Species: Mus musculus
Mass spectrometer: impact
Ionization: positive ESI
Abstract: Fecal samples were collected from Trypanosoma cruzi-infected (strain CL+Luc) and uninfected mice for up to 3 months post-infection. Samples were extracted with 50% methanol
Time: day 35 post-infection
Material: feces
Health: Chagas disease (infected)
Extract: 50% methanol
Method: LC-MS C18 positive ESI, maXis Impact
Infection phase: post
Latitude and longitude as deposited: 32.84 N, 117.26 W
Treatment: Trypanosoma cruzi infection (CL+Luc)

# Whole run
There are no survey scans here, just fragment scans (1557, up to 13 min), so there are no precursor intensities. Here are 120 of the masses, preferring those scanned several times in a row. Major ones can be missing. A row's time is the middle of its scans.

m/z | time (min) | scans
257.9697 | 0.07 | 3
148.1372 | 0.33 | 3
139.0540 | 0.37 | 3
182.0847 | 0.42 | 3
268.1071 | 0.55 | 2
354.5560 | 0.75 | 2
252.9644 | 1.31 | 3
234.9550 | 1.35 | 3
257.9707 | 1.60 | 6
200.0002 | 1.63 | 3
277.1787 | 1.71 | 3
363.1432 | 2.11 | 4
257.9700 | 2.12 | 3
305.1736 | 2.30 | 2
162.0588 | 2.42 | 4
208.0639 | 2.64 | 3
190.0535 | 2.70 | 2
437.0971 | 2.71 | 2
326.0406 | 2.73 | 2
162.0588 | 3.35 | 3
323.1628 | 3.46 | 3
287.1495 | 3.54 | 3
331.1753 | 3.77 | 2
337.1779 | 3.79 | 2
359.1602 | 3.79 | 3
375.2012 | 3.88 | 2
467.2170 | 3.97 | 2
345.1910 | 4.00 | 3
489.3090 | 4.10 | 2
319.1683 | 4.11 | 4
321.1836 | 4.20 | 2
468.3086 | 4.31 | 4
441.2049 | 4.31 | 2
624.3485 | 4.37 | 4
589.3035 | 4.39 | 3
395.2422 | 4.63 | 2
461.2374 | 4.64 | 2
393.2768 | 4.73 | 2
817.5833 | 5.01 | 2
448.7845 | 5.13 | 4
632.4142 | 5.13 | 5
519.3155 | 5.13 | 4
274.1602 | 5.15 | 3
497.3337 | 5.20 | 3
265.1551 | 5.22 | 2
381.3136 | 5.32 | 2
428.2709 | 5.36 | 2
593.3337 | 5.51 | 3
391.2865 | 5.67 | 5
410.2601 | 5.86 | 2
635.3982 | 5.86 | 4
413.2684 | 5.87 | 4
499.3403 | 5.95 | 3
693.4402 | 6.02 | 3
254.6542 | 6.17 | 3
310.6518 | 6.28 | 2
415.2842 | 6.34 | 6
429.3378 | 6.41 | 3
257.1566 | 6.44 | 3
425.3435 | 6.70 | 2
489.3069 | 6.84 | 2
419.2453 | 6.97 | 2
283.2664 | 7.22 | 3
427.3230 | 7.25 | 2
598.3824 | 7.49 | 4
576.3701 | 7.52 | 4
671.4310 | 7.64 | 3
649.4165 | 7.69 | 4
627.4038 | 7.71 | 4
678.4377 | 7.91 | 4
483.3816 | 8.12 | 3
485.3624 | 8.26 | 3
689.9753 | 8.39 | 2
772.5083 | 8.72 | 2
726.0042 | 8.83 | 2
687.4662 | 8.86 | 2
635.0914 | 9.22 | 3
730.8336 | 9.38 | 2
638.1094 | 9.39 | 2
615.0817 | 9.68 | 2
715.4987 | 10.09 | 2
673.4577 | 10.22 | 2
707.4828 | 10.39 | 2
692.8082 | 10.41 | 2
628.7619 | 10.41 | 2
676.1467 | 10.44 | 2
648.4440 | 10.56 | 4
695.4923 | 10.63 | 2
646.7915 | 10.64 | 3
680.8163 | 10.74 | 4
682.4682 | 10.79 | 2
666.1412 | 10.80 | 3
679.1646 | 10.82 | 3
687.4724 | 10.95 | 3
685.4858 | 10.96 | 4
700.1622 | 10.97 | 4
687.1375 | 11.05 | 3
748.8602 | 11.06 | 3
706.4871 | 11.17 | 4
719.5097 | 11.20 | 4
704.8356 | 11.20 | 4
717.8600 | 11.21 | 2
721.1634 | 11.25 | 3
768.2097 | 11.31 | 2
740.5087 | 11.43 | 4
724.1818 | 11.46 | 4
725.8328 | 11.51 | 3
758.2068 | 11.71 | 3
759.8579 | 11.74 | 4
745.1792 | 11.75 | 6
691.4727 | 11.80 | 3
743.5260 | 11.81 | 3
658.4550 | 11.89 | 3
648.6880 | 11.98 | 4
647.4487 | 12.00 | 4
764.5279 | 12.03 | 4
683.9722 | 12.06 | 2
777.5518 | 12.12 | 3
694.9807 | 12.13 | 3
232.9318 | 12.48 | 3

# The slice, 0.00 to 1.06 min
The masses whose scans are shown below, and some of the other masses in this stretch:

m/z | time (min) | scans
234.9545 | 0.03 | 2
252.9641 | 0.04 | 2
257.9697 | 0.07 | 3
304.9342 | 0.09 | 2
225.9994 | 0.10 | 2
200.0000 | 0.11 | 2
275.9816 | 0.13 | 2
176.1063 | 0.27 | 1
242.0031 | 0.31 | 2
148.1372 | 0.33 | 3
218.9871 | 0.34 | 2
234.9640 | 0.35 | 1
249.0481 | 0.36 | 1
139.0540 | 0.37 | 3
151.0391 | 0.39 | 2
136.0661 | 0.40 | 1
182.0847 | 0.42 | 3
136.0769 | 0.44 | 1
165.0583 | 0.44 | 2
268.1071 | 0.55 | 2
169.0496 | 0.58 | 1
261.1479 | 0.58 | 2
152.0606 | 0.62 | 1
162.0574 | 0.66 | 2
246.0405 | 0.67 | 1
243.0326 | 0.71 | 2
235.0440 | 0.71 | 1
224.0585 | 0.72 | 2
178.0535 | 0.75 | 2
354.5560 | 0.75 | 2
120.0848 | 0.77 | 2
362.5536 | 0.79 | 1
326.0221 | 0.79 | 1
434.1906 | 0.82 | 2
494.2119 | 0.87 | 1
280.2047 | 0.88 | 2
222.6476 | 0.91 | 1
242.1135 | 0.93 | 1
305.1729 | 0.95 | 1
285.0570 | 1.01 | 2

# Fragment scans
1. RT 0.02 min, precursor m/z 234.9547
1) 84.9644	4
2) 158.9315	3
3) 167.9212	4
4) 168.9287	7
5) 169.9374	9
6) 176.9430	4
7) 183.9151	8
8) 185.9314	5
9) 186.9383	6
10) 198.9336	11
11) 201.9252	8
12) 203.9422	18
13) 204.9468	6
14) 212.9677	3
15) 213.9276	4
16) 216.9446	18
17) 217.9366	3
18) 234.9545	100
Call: Likely inorganic or metal-containing ion.

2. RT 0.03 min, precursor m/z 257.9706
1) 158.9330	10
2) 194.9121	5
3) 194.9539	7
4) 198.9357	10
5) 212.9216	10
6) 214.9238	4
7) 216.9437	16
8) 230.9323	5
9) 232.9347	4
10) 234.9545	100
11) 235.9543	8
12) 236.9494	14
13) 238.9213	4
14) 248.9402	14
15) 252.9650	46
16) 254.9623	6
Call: Likely inorganic or metal-containing ion.

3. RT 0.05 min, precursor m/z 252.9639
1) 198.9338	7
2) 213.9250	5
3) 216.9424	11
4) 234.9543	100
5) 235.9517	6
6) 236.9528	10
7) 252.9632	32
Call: Likely inorganic or metal-containing ion.

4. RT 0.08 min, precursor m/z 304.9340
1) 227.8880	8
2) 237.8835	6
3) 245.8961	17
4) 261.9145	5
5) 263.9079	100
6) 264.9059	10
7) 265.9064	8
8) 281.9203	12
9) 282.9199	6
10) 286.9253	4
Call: Likely inorganic or metal-containing ion.

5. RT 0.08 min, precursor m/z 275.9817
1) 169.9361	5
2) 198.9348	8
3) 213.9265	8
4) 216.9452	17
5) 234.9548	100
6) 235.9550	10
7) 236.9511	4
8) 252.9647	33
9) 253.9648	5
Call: Likely inorganic or metal-containing ion.

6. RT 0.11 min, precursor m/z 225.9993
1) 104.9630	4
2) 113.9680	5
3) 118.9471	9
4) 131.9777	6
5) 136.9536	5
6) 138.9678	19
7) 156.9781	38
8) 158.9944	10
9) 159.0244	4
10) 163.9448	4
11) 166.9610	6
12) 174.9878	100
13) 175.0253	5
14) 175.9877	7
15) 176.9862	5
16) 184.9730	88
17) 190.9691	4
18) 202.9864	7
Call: Likely inorganic or metal-containing ion.

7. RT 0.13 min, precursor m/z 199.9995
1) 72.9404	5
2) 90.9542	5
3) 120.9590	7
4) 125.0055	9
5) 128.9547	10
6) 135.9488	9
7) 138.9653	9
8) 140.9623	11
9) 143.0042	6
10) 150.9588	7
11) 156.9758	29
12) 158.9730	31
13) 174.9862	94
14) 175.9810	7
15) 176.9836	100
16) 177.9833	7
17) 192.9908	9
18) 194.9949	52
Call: Likely inorganic or metal-containing ion.

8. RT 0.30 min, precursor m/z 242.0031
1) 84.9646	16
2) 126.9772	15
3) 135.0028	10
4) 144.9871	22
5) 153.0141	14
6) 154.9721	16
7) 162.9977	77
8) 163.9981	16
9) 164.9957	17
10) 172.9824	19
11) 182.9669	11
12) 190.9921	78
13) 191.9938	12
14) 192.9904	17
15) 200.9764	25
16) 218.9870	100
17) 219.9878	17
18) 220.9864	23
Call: Likely inorganic or metal-containing ion.

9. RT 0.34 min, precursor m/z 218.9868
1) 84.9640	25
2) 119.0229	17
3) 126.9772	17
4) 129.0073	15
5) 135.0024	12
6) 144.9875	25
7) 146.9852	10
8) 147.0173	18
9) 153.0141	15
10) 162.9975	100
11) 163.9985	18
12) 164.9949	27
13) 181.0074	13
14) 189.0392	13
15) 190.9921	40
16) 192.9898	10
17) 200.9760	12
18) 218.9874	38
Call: Mass differences fit H2O to 200.9760, CO to 190.9921, C2H2O3 to 144.9875.

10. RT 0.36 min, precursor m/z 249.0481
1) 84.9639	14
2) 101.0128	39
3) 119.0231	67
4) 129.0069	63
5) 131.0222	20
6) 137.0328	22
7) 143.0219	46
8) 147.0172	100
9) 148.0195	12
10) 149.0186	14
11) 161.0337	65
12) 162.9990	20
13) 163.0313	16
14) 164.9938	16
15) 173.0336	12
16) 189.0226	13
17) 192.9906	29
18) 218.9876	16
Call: Reads as calcium adduct ion (CaC11H14N2Cl+).

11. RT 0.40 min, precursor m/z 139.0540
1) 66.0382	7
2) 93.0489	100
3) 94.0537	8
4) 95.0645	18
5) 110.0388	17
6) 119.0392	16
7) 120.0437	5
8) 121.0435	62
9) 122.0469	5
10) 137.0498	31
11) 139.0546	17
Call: Mass differences fit H2O to 121.0435, CO2 to 95.0645, CH2O2 to 93.0489.

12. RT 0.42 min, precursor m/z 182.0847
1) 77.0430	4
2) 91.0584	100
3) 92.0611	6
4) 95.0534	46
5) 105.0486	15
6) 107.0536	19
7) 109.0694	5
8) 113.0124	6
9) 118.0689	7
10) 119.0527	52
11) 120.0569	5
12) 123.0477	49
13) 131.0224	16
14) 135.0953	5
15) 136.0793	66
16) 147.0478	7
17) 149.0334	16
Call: Mass differences fit CH2O2 to 136.0793, C2H5NO2 to 107.0536. Formula candidates: C6H16NO3S+, score 0.75. Top candidate: [M+H]+ of C6H15NO3S. Assuming C6H16NO3S+: assigned product ions: 136.0793 C5H14NOS+, 119.0527 C5H11OS+, 91.0584 C4H11S+.

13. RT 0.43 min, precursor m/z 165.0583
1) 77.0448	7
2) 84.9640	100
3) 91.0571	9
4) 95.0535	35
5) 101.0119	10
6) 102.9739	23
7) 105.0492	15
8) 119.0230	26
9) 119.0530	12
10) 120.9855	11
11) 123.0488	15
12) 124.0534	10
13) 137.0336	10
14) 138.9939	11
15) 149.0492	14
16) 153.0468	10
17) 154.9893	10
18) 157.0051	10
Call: Mass differences fit C2H2O to 123.0488, CH2O2 to 119.0530.

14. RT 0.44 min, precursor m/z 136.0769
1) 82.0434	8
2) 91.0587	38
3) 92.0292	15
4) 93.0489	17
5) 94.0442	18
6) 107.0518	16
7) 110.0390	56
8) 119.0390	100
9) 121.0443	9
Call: Best ion formula, uncertain: C8H10NO+. May be an in-source fragment. Much of the strong signal is not assigned to this ion.

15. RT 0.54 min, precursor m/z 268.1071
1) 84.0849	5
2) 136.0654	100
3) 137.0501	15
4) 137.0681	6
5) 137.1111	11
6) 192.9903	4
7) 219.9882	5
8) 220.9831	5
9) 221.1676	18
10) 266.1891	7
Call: Mass differences fit C5H8O4 to 136.0654. C10H14N5O4+; most likely C10H13N5O4 as [M+H]+. No structure assigned. A better scan would help confirm this.
Candidates for C10H13N5O4 [M+H]+, with the chance of each:
- Adenosine, Nc1ncnc2c1ncn2C1OC(CO)C(O)C1O 6%
- 2-(hydroxymethyl)-5-(2-imino-1H-purin-9-yl)oxolane-3,4-diol, N=c1nc2c(c[nH]1)ncn2C1OC(CO)C(O)C1O 5%
- something else 89%

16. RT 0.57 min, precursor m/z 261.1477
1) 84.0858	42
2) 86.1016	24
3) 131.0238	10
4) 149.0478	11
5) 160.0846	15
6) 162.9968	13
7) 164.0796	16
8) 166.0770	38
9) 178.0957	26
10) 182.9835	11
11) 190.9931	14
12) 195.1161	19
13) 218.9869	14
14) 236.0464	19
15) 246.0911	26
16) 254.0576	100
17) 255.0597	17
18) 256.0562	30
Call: Best ion formula, uncertain: C11H21N2O5+. A better scan would help confirm this. Much of the strong signal is not assigned to this ion.

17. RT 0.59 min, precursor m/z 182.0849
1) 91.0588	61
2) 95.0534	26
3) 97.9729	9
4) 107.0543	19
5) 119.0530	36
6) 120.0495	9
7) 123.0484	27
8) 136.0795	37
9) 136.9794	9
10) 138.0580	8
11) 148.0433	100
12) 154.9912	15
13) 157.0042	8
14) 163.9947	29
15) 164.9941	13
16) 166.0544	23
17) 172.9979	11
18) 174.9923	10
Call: Mass differences fit CH2O2 to 136.0795. Formula candidates: C6H16NO3S+, score 0.73. Top candidate: [M+H]+ of C6H15NO3S. Assuming C6H16NO3S+: assigned ions: 166.0544 C5H12NO3S+, 148.0433 C5H10NO2S+, 136.0795 C5H14NOS+, 123.0484 C4H11O2S+, 119.0530 C5H11OS+, 91.0588 C4H11S+.

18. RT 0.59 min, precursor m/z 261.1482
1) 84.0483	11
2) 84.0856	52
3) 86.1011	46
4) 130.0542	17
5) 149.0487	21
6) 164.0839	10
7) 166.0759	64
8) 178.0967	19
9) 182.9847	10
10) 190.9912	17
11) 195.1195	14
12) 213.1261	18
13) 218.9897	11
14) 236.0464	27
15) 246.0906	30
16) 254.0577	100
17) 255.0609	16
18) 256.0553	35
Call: Best ion formula, uncertain: C11H21N2O5+. A better scan would help confirm this. Much of the strong signal is not assigned to this ion.

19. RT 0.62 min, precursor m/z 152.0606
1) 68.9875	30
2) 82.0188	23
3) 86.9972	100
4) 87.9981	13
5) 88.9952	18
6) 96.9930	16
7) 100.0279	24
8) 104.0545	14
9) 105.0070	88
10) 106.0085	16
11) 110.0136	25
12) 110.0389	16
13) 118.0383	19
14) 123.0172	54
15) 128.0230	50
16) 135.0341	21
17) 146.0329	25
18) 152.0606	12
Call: Mass differences fit NH3 to 135.0341, C3H6 to 110.0136.

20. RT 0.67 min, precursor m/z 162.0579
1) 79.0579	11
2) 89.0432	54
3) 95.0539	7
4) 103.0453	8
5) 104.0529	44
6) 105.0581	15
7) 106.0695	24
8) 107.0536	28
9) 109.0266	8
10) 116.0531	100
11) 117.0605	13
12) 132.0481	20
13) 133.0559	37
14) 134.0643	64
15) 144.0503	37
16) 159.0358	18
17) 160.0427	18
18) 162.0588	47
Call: Mass differences fit CH2O to 132.0481, CH2O2 to 116.0531. Peaks explained: 134.0643 C5H12NOS+, 116.0531 C5H10NS+, 89.0432 C4H9S+. C6H12NO2S+; most likely C6H11NO2S as [M+H]+. No structure assigned.

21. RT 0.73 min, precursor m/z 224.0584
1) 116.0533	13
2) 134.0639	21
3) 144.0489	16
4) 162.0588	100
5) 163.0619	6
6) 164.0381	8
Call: Formula candidates: C7H14NO5S+, score 0.63. Top candidate: [M+H]+ of C7H13NO5S. Assuming C7H14NO5S+: fragment formulas: 162.0588 C6H12NO2S+, 144.0489 C6H10NOS+, 134.0639 C5H12NOS+.

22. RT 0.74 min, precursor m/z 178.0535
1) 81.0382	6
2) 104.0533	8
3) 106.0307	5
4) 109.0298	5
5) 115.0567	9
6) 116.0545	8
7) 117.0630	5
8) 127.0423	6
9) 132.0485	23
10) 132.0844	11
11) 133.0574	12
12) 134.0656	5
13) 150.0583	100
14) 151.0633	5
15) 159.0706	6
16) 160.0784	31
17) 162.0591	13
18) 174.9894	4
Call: Mass differences fit CO to 150.0583, CH2O2 to 132.0485. Tentatively N-formyl-l-methionine, CSCCC(NC=O)C(=O)O (C6H11NO3S, [M+H]+).
Candidates for C6H11NO3S [M+H]+, with the chance of each:
- N-formyl-l-methionine, CSCCC(NC=O)C(=O)O 60%
- something else 40%

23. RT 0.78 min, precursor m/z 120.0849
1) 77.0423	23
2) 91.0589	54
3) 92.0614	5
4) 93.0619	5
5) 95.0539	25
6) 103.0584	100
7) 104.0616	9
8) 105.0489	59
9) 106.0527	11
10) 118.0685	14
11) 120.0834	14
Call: Mass differences fit NH3 to 103.0584. Best ion formula, uncertain: C5H14NS+. This spectrum alone may not be enough to confirm it.

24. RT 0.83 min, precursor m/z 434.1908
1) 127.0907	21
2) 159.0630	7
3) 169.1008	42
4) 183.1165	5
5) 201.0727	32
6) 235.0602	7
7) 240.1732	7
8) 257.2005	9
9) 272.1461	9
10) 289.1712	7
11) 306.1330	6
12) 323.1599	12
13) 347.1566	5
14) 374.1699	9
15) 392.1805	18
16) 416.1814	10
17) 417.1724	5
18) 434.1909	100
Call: Mass differences fit H2O to 416.1814, C2H2O to 392.1805, C2H4O2 to 374.1699. Fragment formulas: 392.1805 C15H30N5O3S2+, 323.1599 C12H27N4O2S2+, 169.1008 C13H13+. C17H32N5O4S2+; most likely C17H31N5O4S2 as [M+H]+. No structure assigned. Likely class: Carboxylic acids and derivatives.

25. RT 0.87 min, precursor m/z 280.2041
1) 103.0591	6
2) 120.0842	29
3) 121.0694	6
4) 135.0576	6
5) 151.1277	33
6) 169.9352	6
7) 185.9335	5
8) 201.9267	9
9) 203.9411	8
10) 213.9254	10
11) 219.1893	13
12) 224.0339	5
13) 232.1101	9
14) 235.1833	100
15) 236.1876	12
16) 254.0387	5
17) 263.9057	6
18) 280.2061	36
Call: Mass differences fit CH3NO to 235.1833. Peaks explained: 235.1833 C14H23N2O+, 135.0576 C7H7N2O+. Best ion formula, uncertain: C15H26N3O2+.

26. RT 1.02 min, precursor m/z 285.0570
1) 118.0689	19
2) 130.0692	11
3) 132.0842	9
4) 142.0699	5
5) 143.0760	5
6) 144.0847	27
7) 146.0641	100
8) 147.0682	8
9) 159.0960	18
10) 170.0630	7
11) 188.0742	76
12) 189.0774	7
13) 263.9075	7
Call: Composition C11H13N2O5S+; not identified further.

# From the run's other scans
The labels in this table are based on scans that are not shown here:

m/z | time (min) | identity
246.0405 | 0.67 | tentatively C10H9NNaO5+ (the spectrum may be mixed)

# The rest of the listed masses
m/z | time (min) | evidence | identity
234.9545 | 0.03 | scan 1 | probably an inorganic or metal-containing ion
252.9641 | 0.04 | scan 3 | probably an inorganic or metal-containing ion
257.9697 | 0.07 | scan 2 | probably an inorganic or metal-containing ion
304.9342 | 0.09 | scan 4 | probably an inorganic or metal-containing ion
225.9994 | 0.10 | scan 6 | probably an inorganic or metal-containing ion
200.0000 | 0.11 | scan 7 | probably an inorganic or metal-containing ion
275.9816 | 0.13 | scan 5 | probably an inorganic or metal-containing ion
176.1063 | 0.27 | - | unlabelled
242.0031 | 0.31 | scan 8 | probably an inorganic or metal-containing ion
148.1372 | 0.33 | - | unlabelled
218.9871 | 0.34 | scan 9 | unlabelled
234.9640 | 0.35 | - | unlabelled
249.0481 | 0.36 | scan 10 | probably a calcium adduct ion
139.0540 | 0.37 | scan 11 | unlabelled
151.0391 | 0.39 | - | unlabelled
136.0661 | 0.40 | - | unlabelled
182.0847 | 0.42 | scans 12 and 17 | unlabelled
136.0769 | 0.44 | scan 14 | tentatively C8H10NO+ (the spectrum may be mixed)
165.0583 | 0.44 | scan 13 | unlabelled
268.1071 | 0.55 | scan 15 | probably C10H13N5O4 [M+H]+
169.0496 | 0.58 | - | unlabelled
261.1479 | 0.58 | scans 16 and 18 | tentatively C11H21N2O5+ (the spectrum may be mixed)
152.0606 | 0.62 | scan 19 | unlabelled
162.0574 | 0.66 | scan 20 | probably C6H11NO2S [M+H]+
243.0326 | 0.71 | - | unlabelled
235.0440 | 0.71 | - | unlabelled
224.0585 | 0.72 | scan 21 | unlabelled
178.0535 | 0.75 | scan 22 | tentatively N-formyl-l-methionine, C6H11NO3S [M+H]+
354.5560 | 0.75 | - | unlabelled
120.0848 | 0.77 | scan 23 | tentatively C5H14NS+
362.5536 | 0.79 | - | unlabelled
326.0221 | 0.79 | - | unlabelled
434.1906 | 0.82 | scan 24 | probably C17H31N5O4S2 [M+H]+
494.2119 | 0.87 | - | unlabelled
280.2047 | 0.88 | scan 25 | tentatively C15H26N3O2+
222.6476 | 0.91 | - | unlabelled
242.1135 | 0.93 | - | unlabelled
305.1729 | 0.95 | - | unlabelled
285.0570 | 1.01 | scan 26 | probably C11H13N2O5S+